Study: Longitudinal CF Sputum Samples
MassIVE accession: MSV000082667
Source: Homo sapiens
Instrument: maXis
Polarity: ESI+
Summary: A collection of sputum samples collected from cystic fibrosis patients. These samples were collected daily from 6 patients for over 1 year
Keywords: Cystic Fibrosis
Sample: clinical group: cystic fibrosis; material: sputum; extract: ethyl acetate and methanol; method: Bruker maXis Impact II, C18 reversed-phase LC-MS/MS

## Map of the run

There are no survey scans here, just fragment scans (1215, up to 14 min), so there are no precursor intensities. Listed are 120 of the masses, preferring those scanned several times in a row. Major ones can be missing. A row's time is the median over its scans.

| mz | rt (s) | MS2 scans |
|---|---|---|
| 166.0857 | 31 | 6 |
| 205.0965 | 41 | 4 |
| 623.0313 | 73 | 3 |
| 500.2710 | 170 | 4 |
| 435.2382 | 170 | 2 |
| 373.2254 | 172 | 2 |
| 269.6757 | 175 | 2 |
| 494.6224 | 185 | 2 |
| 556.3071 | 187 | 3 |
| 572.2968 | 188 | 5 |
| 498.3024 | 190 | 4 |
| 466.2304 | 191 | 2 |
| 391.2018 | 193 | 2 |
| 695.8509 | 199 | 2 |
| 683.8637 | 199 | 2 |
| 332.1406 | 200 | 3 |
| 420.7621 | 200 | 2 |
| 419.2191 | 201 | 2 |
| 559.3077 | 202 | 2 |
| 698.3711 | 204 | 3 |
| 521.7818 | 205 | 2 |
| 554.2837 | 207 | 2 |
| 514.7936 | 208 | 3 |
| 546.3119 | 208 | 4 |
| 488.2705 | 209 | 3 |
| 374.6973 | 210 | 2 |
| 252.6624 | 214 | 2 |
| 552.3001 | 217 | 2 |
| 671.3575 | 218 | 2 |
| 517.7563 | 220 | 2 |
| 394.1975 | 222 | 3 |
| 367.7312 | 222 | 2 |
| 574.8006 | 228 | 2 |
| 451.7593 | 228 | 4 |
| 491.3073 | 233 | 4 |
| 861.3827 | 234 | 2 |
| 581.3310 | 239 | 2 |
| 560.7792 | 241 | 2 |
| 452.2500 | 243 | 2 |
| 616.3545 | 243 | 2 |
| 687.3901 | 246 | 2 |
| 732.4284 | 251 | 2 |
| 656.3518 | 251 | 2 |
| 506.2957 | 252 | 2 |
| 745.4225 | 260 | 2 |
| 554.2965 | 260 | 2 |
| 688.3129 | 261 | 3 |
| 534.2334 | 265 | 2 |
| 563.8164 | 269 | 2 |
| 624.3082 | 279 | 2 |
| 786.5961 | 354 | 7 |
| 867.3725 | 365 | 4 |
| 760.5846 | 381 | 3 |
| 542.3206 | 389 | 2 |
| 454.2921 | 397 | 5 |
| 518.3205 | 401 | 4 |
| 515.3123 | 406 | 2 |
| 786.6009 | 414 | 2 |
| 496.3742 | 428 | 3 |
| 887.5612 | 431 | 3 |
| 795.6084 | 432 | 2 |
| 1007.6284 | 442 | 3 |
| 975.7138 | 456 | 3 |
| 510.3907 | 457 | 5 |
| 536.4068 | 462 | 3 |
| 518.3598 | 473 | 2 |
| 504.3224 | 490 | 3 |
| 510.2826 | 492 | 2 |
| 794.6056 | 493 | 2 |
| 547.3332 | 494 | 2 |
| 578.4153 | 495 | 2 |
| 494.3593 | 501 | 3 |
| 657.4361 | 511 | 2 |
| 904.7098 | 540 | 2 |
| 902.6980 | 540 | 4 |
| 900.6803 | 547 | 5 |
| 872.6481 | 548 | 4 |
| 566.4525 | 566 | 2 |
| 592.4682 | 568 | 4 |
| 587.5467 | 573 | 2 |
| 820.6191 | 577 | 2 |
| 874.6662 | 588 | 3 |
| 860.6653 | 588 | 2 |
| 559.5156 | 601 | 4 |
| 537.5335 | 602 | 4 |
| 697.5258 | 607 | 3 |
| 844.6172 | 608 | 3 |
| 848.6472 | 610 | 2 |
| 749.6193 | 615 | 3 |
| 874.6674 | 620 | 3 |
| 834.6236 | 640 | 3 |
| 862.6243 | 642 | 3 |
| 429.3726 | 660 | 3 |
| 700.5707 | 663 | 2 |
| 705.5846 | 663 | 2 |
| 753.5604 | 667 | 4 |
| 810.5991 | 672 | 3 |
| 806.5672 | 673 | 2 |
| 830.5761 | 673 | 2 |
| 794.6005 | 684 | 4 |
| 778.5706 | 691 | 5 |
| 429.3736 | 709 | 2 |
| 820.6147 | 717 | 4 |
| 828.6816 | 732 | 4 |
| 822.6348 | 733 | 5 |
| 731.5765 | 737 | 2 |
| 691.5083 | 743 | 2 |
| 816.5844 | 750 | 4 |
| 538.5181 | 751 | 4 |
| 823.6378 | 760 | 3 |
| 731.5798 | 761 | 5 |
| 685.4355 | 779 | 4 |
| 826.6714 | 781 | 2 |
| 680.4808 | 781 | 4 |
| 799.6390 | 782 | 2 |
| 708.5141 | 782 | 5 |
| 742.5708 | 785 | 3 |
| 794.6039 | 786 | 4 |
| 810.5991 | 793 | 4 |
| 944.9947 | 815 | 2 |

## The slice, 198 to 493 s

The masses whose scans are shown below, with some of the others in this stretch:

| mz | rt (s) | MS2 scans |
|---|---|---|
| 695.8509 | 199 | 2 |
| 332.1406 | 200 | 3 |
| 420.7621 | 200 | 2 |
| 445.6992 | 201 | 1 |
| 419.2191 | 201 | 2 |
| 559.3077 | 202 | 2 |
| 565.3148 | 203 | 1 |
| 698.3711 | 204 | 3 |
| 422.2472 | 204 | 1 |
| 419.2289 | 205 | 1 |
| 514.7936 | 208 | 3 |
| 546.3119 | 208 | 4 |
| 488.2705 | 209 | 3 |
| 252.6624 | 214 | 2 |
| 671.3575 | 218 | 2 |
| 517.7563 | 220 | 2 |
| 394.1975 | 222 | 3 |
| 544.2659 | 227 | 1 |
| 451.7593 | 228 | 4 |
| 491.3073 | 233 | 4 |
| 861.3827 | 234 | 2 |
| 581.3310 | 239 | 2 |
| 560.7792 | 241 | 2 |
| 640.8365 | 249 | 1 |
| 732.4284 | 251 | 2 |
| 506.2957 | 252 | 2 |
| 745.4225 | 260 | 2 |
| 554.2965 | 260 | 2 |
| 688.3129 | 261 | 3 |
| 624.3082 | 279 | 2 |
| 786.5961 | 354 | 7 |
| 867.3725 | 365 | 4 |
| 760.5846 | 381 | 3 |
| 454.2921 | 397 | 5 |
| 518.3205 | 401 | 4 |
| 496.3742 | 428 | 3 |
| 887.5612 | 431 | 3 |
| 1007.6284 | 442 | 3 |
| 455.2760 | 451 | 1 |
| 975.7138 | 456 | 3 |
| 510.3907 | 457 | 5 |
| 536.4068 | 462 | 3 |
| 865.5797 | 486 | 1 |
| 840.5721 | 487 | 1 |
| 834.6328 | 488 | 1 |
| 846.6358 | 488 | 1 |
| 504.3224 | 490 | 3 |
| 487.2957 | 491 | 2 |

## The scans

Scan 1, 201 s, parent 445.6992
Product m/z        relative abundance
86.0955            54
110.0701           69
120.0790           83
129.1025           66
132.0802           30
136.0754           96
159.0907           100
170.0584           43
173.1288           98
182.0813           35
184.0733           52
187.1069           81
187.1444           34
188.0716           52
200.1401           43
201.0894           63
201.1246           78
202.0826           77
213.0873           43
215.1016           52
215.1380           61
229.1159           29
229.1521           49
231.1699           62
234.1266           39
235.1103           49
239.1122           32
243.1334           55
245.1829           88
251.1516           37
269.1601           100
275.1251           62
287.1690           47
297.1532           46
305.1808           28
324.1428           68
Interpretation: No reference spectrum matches. No confident formula. By mass alone: 159.0907 C10H11N2+, 136.0754 C8H10NO+, 132.0802 C9H10N+, 129.1025 C6H13N2O+, 110.0701 C5H8N3+, 86.0955 C5H12N+. Possible markers: 159.0907 (tryptophan immonium), 136.0754 (tyrosine immonium), 110.0701 (histidine immonium).

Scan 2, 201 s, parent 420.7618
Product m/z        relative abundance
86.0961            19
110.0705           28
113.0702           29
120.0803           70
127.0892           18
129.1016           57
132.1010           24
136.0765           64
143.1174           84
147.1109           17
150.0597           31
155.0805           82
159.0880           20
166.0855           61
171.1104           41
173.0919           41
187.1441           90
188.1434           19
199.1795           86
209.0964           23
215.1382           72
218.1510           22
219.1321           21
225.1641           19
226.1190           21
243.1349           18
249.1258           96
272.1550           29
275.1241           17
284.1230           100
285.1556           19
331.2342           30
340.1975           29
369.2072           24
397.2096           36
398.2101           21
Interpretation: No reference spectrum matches. No confident formula. By mass alone: 143.1174 C7H15N2O+, 120.0803 C8H10N+, 113.0702 C5H9N2O+, 110.0705 C5H8N3+, 86.0961 C5H12N+. Possible markers: 120.0803 (phenylalanine immonium), 110.0705 (histidine immonium), 86.0961 (leucine or isoleucine immonium).

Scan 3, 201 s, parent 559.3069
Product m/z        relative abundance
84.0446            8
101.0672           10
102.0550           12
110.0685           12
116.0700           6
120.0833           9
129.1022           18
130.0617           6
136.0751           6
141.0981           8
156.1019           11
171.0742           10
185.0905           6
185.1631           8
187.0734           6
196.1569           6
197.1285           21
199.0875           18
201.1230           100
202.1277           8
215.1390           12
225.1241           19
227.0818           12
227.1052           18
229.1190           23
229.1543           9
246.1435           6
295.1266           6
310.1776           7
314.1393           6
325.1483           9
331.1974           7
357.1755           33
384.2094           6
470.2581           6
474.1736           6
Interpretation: Ion formula probably C24H43N6O9+. A better scan would help confirm this.
Fragment ions:
84.0446: C4H6NO+
102.0550: C4H8NO2+
116.0700: C5H10NO2+
129.1022: C6H13N2O+
136.0751: C8H10NO+
156.1019: C8H14NO2+
185.0905: C8H13N2O3+
185.1631: C10H21N2O+
197.1285: C10H17N2O2+
201.1230: C9H17N2O3+
215.1390: C10H19N2O3+
225.1241: C14H15N3+•
227.1052: C15H15O2+
229.1190: C11H13N6+
229.1543: C11H21N2O3+
246.1435: C10H20N3O4+
295.1266: C14H19N2O5+
357.1755: C15H25N4O6+
470.2581: C21H36N5O7+

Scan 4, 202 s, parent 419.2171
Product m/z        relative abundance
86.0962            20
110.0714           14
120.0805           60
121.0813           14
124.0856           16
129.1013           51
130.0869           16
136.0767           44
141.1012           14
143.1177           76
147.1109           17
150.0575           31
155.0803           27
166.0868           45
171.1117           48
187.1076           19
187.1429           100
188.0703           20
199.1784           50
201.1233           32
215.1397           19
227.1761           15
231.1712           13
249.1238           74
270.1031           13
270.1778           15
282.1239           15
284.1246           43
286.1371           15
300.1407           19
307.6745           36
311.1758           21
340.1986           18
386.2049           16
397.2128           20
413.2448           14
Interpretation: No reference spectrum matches. No confident formula. By mass alone: 143.1177 C7H15N2O+, 124.0856 C6H10N3+, 120.0805 C8H10N+, 86.0962 C5H12N+. Possible markers: 120.0805 (phenylalanine immonium), 86.0962 (leucine or isoleucine immonium).

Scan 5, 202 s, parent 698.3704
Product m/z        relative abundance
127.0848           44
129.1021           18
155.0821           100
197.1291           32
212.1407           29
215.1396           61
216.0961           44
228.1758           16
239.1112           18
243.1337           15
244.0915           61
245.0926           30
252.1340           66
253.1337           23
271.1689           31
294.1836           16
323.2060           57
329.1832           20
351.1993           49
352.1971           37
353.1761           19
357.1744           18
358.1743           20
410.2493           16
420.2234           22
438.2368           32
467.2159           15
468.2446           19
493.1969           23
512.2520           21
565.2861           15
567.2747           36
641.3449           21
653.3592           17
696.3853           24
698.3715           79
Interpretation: Ion formula probably C31H52N7O11+. A better scan would help confirm this.
Fragment ions:
129.1021: C6H13N2O+
215.1396: C13H17N3+•
216.0961: C8H14N3O4+
239.1112: C9H19O7+
252.1340: C12H18N3O3+
253.1337: C16H17N2O+
271.1689: C18H23O2+
294.1836: C20H24NO+
352.1971: C16H26N5O4+
420.2234: C20H30N5O5+
493.1969: C18H31N5O11+•
512.2520: C19H38N5O11+
565.2861: C27H41N4O9+
641.3449: C29H49N6O10+
698.3715: precursor

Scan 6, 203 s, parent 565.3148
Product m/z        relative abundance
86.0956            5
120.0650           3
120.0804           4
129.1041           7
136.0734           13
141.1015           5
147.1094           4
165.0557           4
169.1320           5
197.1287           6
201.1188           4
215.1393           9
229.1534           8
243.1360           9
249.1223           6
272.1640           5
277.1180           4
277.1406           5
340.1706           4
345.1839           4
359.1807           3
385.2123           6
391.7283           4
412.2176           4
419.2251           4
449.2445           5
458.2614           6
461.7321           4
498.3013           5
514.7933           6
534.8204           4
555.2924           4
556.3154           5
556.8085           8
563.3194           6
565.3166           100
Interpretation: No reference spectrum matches. No confident formula. By mass alone: 120.0804 C8H10N+, 120.0650 C4H10NO3+, 86.0956 C5H12N+. Possible markers: 120.0804 (phenylalanine immonium), 86.0956 (leucine or isoleucine immonium).

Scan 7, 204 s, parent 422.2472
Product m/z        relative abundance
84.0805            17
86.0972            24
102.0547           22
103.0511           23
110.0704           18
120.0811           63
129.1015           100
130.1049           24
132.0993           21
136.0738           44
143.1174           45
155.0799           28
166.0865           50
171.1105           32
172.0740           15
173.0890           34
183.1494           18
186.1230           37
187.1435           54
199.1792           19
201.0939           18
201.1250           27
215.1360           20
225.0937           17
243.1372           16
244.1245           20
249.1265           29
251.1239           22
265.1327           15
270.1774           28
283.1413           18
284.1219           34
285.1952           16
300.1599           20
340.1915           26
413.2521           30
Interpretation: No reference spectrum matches. No confident formula. By mass alone: 143.1174 C7H15N2O+, 120.0811 C8H10N+, 110.0704 C5H8N3+, 102.0547 C4H8NO2+, 84.0805 C5H10N+. Possible markers: 120.0811 (phenylalanine immonium), 110.0704 (histidine immonium), 84.0805 (lysine or pipecolate immonium).

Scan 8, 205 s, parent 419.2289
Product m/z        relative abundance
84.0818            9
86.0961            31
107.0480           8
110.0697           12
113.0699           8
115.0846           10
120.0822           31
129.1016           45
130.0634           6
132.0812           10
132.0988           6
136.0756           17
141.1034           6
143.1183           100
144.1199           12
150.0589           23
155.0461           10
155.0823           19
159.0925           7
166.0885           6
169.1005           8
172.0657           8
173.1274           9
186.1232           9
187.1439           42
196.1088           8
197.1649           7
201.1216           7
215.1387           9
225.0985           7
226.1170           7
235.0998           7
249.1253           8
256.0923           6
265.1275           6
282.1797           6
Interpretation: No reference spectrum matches. No confident formula. By mass alone: 169.1005 C13H13+, 136.0756 C8H10NO+, 113.0699 C5H9N2O+, 86.0961 C5H12N+. Possible markers: 136.0756 (tyrosine immonium), 86.0961 (leucine or isoleucine immonium).

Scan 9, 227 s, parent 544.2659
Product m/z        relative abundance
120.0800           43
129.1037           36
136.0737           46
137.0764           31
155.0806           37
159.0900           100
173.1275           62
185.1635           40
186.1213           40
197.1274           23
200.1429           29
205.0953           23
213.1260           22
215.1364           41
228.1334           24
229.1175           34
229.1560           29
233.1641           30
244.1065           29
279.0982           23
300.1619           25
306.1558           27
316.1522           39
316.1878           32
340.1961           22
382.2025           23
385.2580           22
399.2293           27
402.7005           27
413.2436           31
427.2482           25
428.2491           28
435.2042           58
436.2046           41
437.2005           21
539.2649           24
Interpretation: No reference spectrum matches. No confident formula. By mass alone: 159.0900 C10H11N2+, 120.0800 C8H10N+. Possible markers: 159.0900 (tryptophan immonium), 120.0800 (phenylalanine immonium).

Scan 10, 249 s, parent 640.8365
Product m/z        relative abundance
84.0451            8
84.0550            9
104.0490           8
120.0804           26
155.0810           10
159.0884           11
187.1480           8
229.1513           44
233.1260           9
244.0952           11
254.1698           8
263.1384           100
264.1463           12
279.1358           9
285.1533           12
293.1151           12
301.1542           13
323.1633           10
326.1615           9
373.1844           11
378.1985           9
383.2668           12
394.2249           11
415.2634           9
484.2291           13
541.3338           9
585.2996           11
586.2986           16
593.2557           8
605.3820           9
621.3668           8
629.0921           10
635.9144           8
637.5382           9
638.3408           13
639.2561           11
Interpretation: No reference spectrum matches. No confident formula. By mass alone: 120.0804 C8H10N+, 104.0490 C7H6N+, 84.0550 C3H6N3+. Possible markers: 120.0804 (phenylalanine immonium).

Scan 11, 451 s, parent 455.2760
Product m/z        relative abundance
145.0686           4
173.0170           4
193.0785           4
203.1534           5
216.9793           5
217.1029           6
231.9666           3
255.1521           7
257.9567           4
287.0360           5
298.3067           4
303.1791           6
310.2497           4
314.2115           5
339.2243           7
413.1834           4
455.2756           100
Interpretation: Composition C26H40NaO5+; not identified further. Another ion of the same compound would help confirm this.

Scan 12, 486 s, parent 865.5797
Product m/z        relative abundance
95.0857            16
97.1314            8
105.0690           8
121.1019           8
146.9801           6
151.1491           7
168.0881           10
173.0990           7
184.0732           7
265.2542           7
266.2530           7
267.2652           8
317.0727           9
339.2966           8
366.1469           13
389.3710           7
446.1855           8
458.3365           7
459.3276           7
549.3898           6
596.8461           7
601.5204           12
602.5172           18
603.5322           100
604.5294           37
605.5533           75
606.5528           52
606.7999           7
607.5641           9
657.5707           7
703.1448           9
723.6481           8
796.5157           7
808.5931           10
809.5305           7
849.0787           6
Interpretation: Likely formula C45H85O13P ([M+H]+, ion C45H86O13P+).
Fragment ions:
95.0857: C7H11+
105.0690: C8H9+
459.3276: C25H47O7+
549.3898: C29H58O7P+
603.5322: C39H71O4+
607.5641: C39H75O4+

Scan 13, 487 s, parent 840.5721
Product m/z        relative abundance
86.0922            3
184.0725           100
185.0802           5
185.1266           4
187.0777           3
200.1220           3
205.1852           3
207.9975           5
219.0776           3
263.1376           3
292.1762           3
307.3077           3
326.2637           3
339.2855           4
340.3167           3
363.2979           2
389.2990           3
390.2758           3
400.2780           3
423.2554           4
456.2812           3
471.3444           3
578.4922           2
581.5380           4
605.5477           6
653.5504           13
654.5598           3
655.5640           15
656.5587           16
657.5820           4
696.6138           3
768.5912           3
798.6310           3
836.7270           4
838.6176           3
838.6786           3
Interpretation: Probably PS 40:4, C46H82NO10P, as [M+H]+.
Fragment ions:
185.0802: C9H13O4+
605.5477: C39H73O4+
653.5504: C43H73O4+
655.5640: C43H75O4+
656.5587: C42H74NO4+
657.5820: C43H77O4+

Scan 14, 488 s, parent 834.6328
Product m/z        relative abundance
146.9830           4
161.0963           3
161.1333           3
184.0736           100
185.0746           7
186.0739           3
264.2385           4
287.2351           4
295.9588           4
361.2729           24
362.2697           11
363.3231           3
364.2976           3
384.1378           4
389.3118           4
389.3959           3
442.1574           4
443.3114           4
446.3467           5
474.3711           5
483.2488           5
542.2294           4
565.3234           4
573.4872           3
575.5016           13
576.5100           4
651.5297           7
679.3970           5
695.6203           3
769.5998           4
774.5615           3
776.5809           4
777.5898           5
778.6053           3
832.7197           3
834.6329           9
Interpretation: Ion formula probably C49H89NO7P+. A better scan would help confirm this.

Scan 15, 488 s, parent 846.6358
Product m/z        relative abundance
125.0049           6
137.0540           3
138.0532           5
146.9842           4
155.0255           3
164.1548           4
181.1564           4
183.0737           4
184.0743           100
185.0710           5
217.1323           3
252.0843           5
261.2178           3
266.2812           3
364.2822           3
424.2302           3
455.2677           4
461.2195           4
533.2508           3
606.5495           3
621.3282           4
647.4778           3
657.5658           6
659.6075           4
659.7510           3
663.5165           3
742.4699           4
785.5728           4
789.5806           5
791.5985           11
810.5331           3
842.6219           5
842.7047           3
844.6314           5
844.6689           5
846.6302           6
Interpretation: A weak lead: PC O-42:7, C50H88NO7P, [M+H]+.
Fragment ions:
146.9842: C4H4O4P+
846.6302: precursor

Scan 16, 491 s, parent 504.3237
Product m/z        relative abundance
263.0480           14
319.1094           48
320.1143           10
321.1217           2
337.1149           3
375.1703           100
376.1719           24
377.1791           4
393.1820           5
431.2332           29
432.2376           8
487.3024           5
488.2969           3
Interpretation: [M+NH4]+ of C29H43O4P; best candidate, uncertain: CC(C)(C)c1cc2c(c(C(C)(C)C)c1)OP(=O)(O)Oc1c(cc(C(C)(C)C)cc1C(C)(C)C)C2.
Candidates for C29H43O4P [M+NH4]+, with the chance of each:
CC(C)(C)c1cc2c(c(C(C)(C)C)c1)OP(=O)(O)Oc1c(cc(C(C)(C)C)cc1C(C)(C)C)C2: 0.60
none of these: 0.40
Fragment ions:
319.1094: C17H20O4P+
375.1703: C21H28O4P+
431.2332: C25H36O4P+

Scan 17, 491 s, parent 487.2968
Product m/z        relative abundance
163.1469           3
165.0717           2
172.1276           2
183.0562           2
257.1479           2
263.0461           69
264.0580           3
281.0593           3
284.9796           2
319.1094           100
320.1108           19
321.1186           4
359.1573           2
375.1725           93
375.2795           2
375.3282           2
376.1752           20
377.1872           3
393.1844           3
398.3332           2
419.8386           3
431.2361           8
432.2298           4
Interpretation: Elutes with scan 16, and together they fit one molecule, C29H43O4P, as [M+NH4]+ there and [M+H]+ here. That would make the ion C29H44O4P+.
Candidates for C29H43O4P [M+H]+, with the chance of each:
CC(C)(C)c1cc2c(c(C(C)(C)C)c1)OP(=O)(O)Oc1c(cc(C(C)(C)C)cc1C(C)(C)C)C2: 0.43
CC(C)(C)c1ccc2c(C(C)(C)C)c1Cc1c(C(C)(C)C)ccc(c1C(C)(C)C)OP(=O)(O)O2: 0.03
COP1(=O)Oc2c(cc(C(C)(C)C)cc2C(C)(C)C)-c2cc(C(C)(C)C)cc(C(C)(C)C)c2O1: 0.03
CC(C)(C)c1cc2c(c(C(C)(C)C)c1)Cc1c(cc(C(C)(C)C)cc1C(C)(C)C)OP(=O)(O)O2: 0.03
none of these: 0.48
Fragment ions:
263.0461: C13H12O4P+
319.1094: C17H20O4P+

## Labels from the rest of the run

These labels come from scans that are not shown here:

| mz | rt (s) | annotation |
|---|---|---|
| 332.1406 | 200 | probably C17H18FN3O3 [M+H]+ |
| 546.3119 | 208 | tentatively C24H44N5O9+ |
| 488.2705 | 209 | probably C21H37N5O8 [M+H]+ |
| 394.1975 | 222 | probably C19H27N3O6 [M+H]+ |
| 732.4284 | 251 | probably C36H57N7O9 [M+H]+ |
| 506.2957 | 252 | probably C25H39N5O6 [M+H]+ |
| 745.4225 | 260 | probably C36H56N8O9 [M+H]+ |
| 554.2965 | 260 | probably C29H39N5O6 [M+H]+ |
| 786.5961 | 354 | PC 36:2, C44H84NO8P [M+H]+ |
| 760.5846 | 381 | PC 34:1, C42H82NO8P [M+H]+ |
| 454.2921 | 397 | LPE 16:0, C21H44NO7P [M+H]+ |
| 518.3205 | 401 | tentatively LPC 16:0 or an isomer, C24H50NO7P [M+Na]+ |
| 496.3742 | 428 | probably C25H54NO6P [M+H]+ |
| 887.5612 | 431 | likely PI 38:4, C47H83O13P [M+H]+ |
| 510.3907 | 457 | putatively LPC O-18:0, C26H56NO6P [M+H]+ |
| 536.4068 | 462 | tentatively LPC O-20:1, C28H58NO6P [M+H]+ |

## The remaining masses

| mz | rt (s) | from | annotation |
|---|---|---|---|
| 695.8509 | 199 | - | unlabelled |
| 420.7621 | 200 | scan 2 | unlabelled |
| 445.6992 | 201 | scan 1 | unlabelled |
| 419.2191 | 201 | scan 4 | unlabelled |
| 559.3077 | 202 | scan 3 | tentatively C24H43N6O9+ |
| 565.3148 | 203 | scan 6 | unlabelled |
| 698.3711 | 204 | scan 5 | tentatively C31H52N7O11+ |
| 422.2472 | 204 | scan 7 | unlabelled |
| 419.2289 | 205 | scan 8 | unlabelled |
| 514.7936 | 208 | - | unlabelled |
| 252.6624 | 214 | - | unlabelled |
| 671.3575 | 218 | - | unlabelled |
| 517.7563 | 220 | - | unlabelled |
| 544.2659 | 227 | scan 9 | unlabelled |
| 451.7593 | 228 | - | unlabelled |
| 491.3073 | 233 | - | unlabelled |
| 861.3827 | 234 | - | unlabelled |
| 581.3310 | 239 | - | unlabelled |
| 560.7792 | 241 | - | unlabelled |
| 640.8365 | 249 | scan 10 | unlabelled |
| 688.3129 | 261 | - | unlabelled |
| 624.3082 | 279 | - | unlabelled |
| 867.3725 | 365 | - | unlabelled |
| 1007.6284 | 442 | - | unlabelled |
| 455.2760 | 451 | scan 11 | probably C26H40NaO5+ |
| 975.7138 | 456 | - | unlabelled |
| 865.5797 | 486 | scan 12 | probably C45H85O13P [M+H]+ |
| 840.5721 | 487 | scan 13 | likely PS 40:4, C46H82NO10P [M+H]+ |
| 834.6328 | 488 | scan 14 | tentatively C49H89NO7P+ |
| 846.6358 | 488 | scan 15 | tentatively PC O-42:7, C50H88NO7P [M+H]+ |
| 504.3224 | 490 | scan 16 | tentatively CC(C)(C)c1cc2c(c(C(C)(C)C)c1)OP(=O)(O)Oc1c(cc(C(C)(C)C)cc1C(C)(C)C)C2, C29H43O4P [M+NH4]+, usually a lab contaminant |
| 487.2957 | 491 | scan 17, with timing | probably [M+H]+ of the molecule that gives 504.3224 (C29H43O4P), usually a lab contaminant |

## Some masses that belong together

- At 490 s, 2 masses probably come from one molecule, tentatively CC(C)(C)c1cc2c(c(C(C)(C)C)c1)OP(=O)(O)Oc1c(cc(C(C)(C)C)cc1C(C)(C)C)C2 (C29H43O4P), usually a lab contaminant: 504.3224 [M+NH4]+ and 487.2957 [M+H]+.